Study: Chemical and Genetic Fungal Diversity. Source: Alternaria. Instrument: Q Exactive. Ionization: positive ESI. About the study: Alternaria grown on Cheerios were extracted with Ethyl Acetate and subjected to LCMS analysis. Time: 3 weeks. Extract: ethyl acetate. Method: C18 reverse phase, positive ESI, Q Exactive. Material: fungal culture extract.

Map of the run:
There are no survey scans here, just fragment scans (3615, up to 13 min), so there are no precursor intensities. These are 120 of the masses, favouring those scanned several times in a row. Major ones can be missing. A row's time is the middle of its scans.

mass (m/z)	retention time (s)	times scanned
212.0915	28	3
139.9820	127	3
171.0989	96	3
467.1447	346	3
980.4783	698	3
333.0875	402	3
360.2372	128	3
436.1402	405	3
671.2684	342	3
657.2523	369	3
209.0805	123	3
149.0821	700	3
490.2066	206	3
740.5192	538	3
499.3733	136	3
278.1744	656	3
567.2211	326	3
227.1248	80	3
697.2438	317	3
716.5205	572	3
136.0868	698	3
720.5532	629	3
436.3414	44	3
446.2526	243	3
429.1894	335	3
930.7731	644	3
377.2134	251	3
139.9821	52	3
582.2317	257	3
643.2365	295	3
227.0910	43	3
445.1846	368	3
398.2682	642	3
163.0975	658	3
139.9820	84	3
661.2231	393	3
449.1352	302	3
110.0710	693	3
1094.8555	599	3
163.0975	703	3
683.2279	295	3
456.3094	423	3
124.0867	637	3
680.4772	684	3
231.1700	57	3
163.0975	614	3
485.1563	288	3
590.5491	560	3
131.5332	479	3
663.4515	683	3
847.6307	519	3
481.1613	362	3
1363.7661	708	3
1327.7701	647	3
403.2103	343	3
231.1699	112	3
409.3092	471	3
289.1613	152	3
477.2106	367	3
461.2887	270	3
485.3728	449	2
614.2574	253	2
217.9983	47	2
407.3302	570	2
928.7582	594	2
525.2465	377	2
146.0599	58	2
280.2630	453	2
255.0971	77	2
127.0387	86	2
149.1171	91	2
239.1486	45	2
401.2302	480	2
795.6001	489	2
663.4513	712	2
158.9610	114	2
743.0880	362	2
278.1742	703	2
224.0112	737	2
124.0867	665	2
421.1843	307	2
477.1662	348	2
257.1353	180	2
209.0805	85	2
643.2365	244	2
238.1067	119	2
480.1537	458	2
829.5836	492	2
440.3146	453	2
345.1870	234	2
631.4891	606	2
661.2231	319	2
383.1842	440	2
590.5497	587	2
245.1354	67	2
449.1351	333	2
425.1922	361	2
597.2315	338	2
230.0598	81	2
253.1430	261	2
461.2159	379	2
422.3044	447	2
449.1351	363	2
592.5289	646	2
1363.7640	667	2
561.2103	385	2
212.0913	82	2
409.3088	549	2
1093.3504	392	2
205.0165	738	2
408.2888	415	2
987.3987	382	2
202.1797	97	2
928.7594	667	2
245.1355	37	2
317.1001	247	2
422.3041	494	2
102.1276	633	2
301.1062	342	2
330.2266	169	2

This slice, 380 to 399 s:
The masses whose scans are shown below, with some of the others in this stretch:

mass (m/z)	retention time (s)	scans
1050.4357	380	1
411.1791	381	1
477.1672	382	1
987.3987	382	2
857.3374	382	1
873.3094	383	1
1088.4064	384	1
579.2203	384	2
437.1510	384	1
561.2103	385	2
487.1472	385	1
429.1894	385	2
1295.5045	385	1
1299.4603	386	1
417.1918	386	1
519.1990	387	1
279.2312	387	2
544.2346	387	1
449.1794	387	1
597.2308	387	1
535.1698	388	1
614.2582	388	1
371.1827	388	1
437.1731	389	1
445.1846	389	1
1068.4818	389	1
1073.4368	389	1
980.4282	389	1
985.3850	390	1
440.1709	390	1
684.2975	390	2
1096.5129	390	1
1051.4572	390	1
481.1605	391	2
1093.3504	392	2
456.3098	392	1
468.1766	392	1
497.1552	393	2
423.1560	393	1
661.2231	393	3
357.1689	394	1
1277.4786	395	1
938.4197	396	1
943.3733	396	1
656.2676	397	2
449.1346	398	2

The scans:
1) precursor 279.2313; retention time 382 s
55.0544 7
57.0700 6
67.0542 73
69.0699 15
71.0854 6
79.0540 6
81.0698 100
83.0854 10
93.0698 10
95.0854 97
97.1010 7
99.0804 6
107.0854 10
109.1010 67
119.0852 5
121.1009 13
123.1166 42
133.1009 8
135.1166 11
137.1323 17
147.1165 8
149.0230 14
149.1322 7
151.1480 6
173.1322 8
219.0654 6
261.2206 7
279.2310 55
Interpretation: The ion is C18H31O2+. Class: Fatty Acyls. May be an in-source fragment.
Annotated peaks:
m/z 55.0544 C4H7+
m/z 57.0700 C4H9+
m/z 67.0542 C5H7+
m/z 69.0699 C5H9+
m/z 71.0854 C5H11+
m/z 79.0540 C6H7+
m/z 81.0698 C6H9+
m/z 83.0854 C6H11+
m/z 93.0698 C7H9+
m/z 95.0854 C7H11+
m/z 97.1010 C7H13+
m/z 99.0804 C6H11O+
m/z 107.0854 C8H11+
m/z 109.1010 C8H13+
m/z 119.0852 C9H11+
m/z 121.1009 C9H13+
m/z 123.1166 C9H15+
m/z 133.1009 C10H13+
m/z 135.1166 C10H15+
m/z 137.1323 C10H17+
m/z 147.1165 C11H15+
m/z 149.1322 C11H17+
m/z 151.1480 C11H19+
m/z 261.2206 C18H29O+ (loss of H2O)
m/z 279.2310 precursor

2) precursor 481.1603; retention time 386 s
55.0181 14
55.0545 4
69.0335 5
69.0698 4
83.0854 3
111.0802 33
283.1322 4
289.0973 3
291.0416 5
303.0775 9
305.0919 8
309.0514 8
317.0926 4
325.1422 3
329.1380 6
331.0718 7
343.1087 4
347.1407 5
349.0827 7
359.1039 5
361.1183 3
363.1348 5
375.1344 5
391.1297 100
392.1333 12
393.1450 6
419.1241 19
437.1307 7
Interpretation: Likely iron adduct ion: FeC18H35NO10+.

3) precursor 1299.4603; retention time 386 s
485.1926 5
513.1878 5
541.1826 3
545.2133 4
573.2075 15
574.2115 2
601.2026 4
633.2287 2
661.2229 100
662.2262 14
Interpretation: Best ion formula, uncertain: C68H76NaO24+. This ion alone may not settle the call. Some main peaks are unassigned, so the spectrum may be mixed.

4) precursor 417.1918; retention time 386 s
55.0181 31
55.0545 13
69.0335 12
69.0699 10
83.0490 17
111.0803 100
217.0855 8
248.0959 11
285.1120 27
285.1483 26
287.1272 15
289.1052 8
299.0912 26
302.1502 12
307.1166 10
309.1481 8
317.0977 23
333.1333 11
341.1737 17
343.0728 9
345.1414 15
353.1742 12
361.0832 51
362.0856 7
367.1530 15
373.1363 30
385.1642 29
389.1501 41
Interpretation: Best ion formula, uncertain: C23H29O7+. A better scan would help confirm this.
Annotated peaks:
m/z 55.0181 C3H3O+
m/z 55.0545 C4H7+
m/z 69.0335 C4H5O+
m/z 69.0699 C5H9+
m/z 83.0490 C5H7O+
m/z 111.0803 C7H11O+
m/z 217.0855 C13H13O3+
m/z 285.1120 C17H17O4+
m/z 285.1483 C18H21O3+
m/z 287.1272 C17H19O4+
m/z 289.1052 C16H17O5+
m/z 299.0912 C17H15O5+
m/z 302.1502 C18H22O4+•
m/z 307.1166 C16H19O6+
m/z 309.1481 C20H21O3+
m/z 333.1333 C18H21O6+ (loss of C5H8O)
m/z 341.1737 C21H25O4+ (loss of C2H4O3)
m/z 353.1742 C22H25O4+ (loss of CH2O2 + H2O)
m/z 367.1530 C22H23O5+
m/z 385.1642 C22H25O6+ (loss of CH4O)

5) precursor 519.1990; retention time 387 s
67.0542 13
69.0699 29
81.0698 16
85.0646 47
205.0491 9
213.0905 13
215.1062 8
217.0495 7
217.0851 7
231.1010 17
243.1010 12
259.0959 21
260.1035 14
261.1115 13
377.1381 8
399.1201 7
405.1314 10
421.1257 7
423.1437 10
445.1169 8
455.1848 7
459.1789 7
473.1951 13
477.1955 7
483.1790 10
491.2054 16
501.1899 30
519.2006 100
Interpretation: Likely calcium adduct ion: CaC16H39N4O10S+.

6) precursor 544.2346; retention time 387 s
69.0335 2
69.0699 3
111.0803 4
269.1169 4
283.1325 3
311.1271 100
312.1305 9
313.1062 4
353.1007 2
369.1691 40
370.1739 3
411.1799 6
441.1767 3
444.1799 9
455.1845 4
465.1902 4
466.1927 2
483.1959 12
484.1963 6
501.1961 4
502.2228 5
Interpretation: Formula: undetermined. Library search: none.

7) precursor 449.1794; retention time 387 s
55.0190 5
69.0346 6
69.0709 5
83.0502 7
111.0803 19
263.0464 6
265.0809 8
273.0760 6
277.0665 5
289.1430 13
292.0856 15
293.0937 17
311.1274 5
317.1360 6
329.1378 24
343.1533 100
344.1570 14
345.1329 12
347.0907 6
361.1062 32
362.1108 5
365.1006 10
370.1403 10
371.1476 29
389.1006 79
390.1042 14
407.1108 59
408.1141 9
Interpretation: Ion C23H29O9+, likely [M+H]+ of C23H28O9; structure open.
Annotated peaks:
m/z 111.0803 C7H11O+
m/z 273.0760 C15H13O5+
m/z 289.1430 C17H21O4+
m/z 311.1274 C19H19O4+
m/z 329.1378 C19H21O5+
m/z 343.1533 C20H23O5+
m/z 345.1329 C19H21O6+
m/z 347.0907 C21H15O5+
m/z 361.1062 C22H17O5+
m/z 365.1006 C21H17O6+
m/z 371.1476 C21H23O6+ (loss of C2H6O3)

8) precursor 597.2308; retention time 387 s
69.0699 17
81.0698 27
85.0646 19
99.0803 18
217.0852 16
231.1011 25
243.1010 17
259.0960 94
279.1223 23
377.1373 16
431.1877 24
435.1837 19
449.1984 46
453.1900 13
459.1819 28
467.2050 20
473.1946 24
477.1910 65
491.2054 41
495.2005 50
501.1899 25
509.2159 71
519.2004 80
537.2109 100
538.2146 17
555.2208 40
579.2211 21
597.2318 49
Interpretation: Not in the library, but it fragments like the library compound (CC(=O)OC1(C)C(=O)C2=COC3(C=C2C(=C2C(=O)C(C)(OC(C)=O)C(=O)C4=COC5(CCCC(C)O5)CC42)C1=O)CCCC(C)O3) offset by -42.0106 = -C2H2O. Formula C32H36O11, [M+H]+. The link is tentative.
Annotated peaks:
m/z 69.0699 C5H9+
m/z 81.0698 C6H9+
m/z 85.0646 C5H9O+
m/z 99.0803 C6H11O+
m/z 217.0852 C13H13O3+
m/z 231.1011 C14H15O3+
m/z 243.1010 C15H15O3+
m/z 259.0960 C15H15O4+
m/z 377.1373 C23H21O5+
m/z 453.1900 C26H29O7+
m/z 467.2050 C27H31O7+
m/z 473.1946 C29H29O6+
m/z 477.1910 C28H29O7+
m/z 491.2054 C29H31O7+
m/z 495.2005 C28H31O8+
m/z 501.1899 C30H29O7+
m/z 509.2159 C29H33O8+ (loss of C3H4O3)
m/z 519.2004 C30H31O8+ (loss of C2H6O3)
m/z 537.2109 C30H33O9+ (loss of C2H4O2)
m/z 555.2208 C30H35O10+ (loss of C2H2O)
m/z 579.2211 C32H35O10+ (loss of H2O)
m/z 597.2318 precursor

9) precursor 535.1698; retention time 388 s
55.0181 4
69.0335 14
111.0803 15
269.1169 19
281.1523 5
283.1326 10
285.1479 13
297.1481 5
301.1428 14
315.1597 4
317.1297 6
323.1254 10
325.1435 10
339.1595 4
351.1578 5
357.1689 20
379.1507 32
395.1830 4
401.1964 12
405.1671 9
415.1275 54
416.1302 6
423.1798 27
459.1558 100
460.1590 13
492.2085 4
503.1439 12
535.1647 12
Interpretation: Losses from the precursor: CH4O to 503.1439. Small ions: 111.0803 C7H11O+, 69.0335 C4H5O+. Formula candidates: C28H27N2O9+, score 0.16. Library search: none.

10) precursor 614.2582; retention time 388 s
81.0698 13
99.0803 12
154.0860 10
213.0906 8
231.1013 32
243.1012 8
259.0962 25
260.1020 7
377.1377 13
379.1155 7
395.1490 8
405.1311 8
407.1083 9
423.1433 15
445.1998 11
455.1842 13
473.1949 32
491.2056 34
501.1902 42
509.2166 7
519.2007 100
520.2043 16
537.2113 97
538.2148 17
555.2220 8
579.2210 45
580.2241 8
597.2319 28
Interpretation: Appears at about the same time as scan 8, and the two masses fit one molecule, C32H36O11, as [M+H]+ there and [M+NH4]+ here. That would make the ion C32H40NO11+.
Annotated peaks:
m/z 81.0698 C6H9+
m/z 99.0803 C6H11O+
m/z 154.0860 C8H12NO2+
m/z 213.0906 C14H13O2+
m/z 231.1013 C14H15O3+
m/z 243.1012 C15H15O3+
m/z 259.0962 C15H15O4+
m/z 377.1377 C23H21O5+
m/z 379.1155 C22H19O6+
m/z 395.1490 C23H23O6+
m/z 405.1311 C24H21O6+
m/z 423.1433 C24H23O7+
m/z 445.1998 C28H29O5+
m/z 455.1842 C29H27O5+
m/z 473.1949 C29H29O6+
m/z 491.2056 C29H31O7+
m/z 501.1902 C30H29O7+
m/z 509.2166 C29H33O8+
m/z 519.2007 C30H31O8+
m/z 537.2113 C30H33O9+ (loss of C2H7NO2)
m/z 555.2220 C30H35O10+ (loss of C2H5NO)
m/z 579.2210 C32H35O10+ (loss of H2O + NH3)
m/z 597.2319 C32H37O11+ (loss of NH3)

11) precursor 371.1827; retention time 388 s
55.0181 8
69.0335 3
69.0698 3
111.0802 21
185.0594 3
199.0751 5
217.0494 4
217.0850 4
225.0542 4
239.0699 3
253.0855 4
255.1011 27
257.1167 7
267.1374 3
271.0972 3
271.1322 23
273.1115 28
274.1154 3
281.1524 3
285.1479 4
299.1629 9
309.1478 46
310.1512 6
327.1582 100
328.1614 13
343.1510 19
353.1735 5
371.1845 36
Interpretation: Ion C22H27O5+, likely [M+H]+ of C22H26O5; structure open.
Candidates, with the chance of each:
0.15 Calanolide A, CCCc1cc(=O)oc2c3c(c4c(c12)OC(C)(C)C=C4)OC(C)C(C)C3O as [M+H]+
0.05 CCCc1cc(=O)oc2c1C1=C(C=CC(C)O1)C1=C(C2)C(O)C(C)C(C)O1 as [M+H]+
0.04 CCCC1=CC(O)Oc2c(C(=O)C(C)C(C)O)c(O)c3c(c21)OC(C)(C)C=C3 as [M+H-H2O]+
0.76 none of these
Annotated peaks:
m/z 55.0181 C3H3O+
m/z 111.0802 C7H11O+
m/z 199.0751 C13H11O2+
m/z 217.0494 C12H9O4+
m/z 255.1011 C16H15O3+
m/z 257.1167 C16H17O3+
m/z 271.1322 C17H19O3+
m/z 273.1115 C16H17O4+ (loss of C6H10O)
m/z 285.1479 C18H21O3+ (loss of C4H6O2)
m/z 299.1629 C19H23O3+ (loss of C3H4O2)
m/z 309.1478 C20H21O3+ (loss of C2H6O2)
m/z 327.1582 C20H23O4+ (loss of C2H4O)
m/z 353.1735 C22H25O4+ (loss of H2O)
m/z 371.1845 precursor

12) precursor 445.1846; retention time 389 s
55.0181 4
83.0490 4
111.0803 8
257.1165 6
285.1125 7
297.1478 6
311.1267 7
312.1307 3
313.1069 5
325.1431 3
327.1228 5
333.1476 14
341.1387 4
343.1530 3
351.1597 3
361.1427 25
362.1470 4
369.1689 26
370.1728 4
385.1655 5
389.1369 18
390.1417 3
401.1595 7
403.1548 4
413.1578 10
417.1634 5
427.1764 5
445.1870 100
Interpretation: Best ion formula, uncertain: C24H29O8+.
Annotated peaks:
m/z 55.0181 C3H3O+
m/z 83.0490 C5H7O+
m/z 111.0803 C7H11O+
m/z 257.1165 C16H17O3+
m/z 285.1125 C17H17O4+
m/z 297.1478 C19H21O3+
m/z 311.1267 C19H19O4+
m/z 313.1069 C18H17O5+
m/z 325.1431 C20H21O4+
m/z 327.1228 C19H19O5+
m/z 333.1476 C22H21O3+
m/z 341.1387 C20H21O5+
m/z 343.1530 C20H23O5+
m/z 351.1597 C22H23O4+ (loss of C2H6O4)
m/z 361.1427 C23H21O4+
m/z 369.1689 C22H25O5+ (loss of C2H4O3)
m/z 385.1655 C22H25O6+ (loss of C2H4O2)
m/z 401.1595 C22H25O7+ (loss of C2H4O)
m/z 413.1578 C23H25O7+ (loss of CH4O)
m/z 445.1870 precursor

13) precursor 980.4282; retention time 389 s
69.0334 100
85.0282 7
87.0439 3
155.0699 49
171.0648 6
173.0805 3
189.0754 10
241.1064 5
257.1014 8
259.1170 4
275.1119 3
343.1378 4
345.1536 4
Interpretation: Small ions: 155.0699 C8H11O3+, 85.0282 C4H5O2+, 69.0334 C4H5O+. Formula: undetermined. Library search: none.

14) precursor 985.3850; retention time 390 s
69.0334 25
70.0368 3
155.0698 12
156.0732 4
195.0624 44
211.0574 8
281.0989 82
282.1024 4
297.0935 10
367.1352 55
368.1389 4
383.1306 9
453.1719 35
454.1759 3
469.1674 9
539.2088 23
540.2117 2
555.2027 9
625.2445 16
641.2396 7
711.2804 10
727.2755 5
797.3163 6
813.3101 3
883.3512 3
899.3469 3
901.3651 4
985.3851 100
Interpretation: Small ions: 155.0698 C8H11O3+, 69.0334 C4H5O+. Formula: undetermined. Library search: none.

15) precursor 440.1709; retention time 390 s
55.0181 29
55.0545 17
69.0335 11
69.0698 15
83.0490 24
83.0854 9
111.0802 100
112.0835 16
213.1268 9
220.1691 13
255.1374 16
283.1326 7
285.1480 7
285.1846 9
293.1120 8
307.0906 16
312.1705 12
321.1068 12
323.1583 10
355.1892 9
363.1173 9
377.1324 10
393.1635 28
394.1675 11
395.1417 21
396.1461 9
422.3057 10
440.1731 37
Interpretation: Small ions: 111.0802 C7H11O+, 83.0854 C6H11+, 83.0490 C5H7O+, 69.0698 C5H9+, 69.0335 C4H5O+, 55.0545 C4H7+, 55.0181 C3H3O+. Formula: undetermined. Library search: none.

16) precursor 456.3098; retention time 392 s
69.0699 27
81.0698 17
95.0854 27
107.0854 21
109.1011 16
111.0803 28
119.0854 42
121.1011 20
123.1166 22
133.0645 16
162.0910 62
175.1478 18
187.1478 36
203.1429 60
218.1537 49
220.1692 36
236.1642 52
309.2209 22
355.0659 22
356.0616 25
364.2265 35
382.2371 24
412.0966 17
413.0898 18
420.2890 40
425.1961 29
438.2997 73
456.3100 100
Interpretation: Best ion formula, uncertain: C28H42NO4+.
Annotated peaks:
m/z 69.0699 C5H9+
m/z 81.0698 C6H9+
m/z 95.0854 C7H11+
m/z 107.0854 C8H11+
m/z 109.1011 C8H13+
m/z 111.0803 C7H11O+
m/z 119.0854 C9H11+
m/z 121.1011 C9H13+
m/z 123.1166 C9H15+
m/z 133.0645 C9H9O+
m/z 162.0910 C10H12NO+
m/z 175.1478 C13H19+
m/z 187.1478 C14H19+
m/z 203.1429 C14H19O+
m/z 218.1537 C14H20NO+
m/z 220.1692 C14H22NO+
m/z 236.1642 C14H22NO2+
m/z 309.2209 C22H29O+
m/z 382.2371 C24H32NO3+ (loss of C4H10O)
m/z 420.2890 C28H38NO2+ (loss of 2 H2O)
m/z 438.2997 C28H40NO3+ (loss of H2O)
m/z 456.3100 precursor

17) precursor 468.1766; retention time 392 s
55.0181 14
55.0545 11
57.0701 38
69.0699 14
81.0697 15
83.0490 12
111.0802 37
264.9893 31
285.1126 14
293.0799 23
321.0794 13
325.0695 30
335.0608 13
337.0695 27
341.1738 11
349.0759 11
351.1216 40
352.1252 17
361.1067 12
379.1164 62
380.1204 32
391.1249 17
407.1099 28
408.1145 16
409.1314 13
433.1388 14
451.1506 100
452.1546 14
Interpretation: Losses from the precursor: NH3 to 451.1506, H2O + NH3 to 433.1388. Small ions: 111.0802 C7H11O+, 83.0490 C5H7O+, 81.0697 C6H9+, 69.0699 C5H9+, 57.0701 C4H9+, 55.0545 C4H7+, 55.0181 C3H3O+. Formula: undetermined. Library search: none.

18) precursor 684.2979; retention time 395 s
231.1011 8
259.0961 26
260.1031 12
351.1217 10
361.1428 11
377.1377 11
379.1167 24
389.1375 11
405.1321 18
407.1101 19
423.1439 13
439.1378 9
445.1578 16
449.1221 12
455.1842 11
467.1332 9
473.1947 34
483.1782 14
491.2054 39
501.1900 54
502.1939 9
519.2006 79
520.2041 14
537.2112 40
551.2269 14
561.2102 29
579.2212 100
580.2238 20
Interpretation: Formula: undetermined. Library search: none.

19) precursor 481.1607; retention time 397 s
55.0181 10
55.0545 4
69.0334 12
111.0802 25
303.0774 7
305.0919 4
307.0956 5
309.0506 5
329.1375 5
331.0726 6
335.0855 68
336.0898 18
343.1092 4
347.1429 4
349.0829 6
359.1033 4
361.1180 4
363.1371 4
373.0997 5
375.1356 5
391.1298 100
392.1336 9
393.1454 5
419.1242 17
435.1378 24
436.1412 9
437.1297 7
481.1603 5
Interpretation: Small ions: 111.0802 C7H11O+, 69.0334 C4H5O+, 55.0181 C3H3O+. Formula: undetermined. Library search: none.

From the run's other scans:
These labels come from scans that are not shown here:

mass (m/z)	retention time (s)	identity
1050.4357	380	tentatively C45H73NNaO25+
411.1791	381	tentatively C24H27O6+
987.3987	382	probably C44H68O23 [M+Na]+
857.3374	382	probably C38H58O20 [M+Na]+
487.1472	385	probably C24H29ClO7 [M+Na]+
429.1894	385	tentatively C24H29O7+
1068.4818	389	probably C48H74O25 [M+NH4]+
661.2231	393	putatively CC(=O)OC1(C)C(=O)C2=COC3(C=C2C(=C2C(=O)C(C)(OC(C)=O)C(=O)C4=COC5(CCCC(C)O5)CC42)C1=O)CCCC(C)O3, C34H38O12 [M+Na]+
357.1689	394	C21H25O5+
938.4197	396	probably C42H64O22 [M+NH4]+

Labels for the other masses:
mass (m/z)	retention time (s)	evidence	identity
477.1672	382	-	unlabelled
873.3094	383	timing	probably [M+K]+ of the molecule that gives 857.3374 (C38H58O20)
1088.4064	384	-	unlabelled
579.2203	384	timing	probably [M+H-H2O]+ of the molecule that gives 597.2308 (C32H36O11)
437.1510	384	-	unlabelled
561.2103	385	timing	probably [M+H-2H2O]+ of the molecule that gives 597.2308 (C32H36O11)
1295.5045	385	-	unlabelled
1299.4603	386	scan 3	tentatively C68H76NaO24+ (the spectrum may be mixed)
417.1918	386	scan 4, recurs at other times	tentatively C23H29O7+ (perhaps background, or a peak's tail)
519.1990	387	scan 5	probably a calcium adduct ion
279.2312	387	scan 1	C18H31O2+
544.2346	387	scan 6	unlabelled
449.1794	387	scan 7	probably C23H28O9 [M+H]+
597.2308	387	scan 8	probably C32H36O11 [M+H]+
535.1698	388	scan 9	unlabelled
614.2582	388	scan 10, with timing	probably [M+NH4]+ of the molecule that gives 597.2308 (C32H36O11)
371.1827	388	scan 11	probably C22H26O5 [M+H]+
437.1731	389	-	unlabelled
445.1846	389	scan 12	tentatively C24H29O8+
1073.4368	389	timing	probably [M+Na]+ of the molecule that gives 1068.4818 (C48H74O25)
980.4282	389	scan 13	unlabelled
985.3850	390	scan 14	unlabelled
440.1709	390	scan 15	unlabelled
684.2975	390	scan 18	unlabelled
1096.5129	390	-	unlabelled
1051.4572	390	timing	probably [M+H]+ of the molecule that gives 1068.4818 (C48H74O25)
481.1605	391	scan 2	probably an iron adduct ion
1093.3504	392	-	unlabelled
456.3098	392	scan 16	tentatively C28H42NO4+
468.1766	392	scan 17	unlabelled
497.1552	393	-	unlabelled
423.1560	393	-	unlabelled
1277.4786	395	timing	probably [2M+H]+ of the molecule that gives 661.2231 (C34H38O12)
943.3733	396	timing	probably [M+Na]+ of the molecule that gives 938.4197 (C42H64O22)
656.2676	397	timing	probably [M+NH4]+ of the molecule that gives 661.2231 (C34H38O12)
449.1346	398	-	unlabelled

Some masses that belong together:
- At 382 s, 2 masses probably come from one molecule, C38H58O20: 857.3374 [M+Na]+ and 873.3094 [M+K]+.
- At 387 s, 4 masses probably come from one molecule, C32H36O11: 597.2308 [M+H]+, 614.2582 [M+NH4]+, 579.2203 [M+H-H2O]+ and 561.2103 [M+H-2H2O]+.
- At 389 s, 3 masses probably come from one molecule, C48H74O25: 1068.4818 [M+NH4]+, 1051.4572 [M+H]+ and 1073.4368 [M+Na]+.
- At 393 s, 3 masses probably come from one molecule, putatively CC(=O)OC1(C)C(=O)C2=COC3(C=C2C(=C2C(=O)C(C)(OC(C)=O)C(=O)C4=COC5(CCCC(C)O5)CC42)C1=O)CCCC(C)O3 (C34H38O12): 661.2231 [M+Na]+, 656.2676 [M+NH4]+ and 1277.4786 [2M+H]+.
- At 396 s, 2 masses probably come from one molecule, C42H64O22: 938.4197 [M+NH4]+ and 943.3733 [M+Na]+.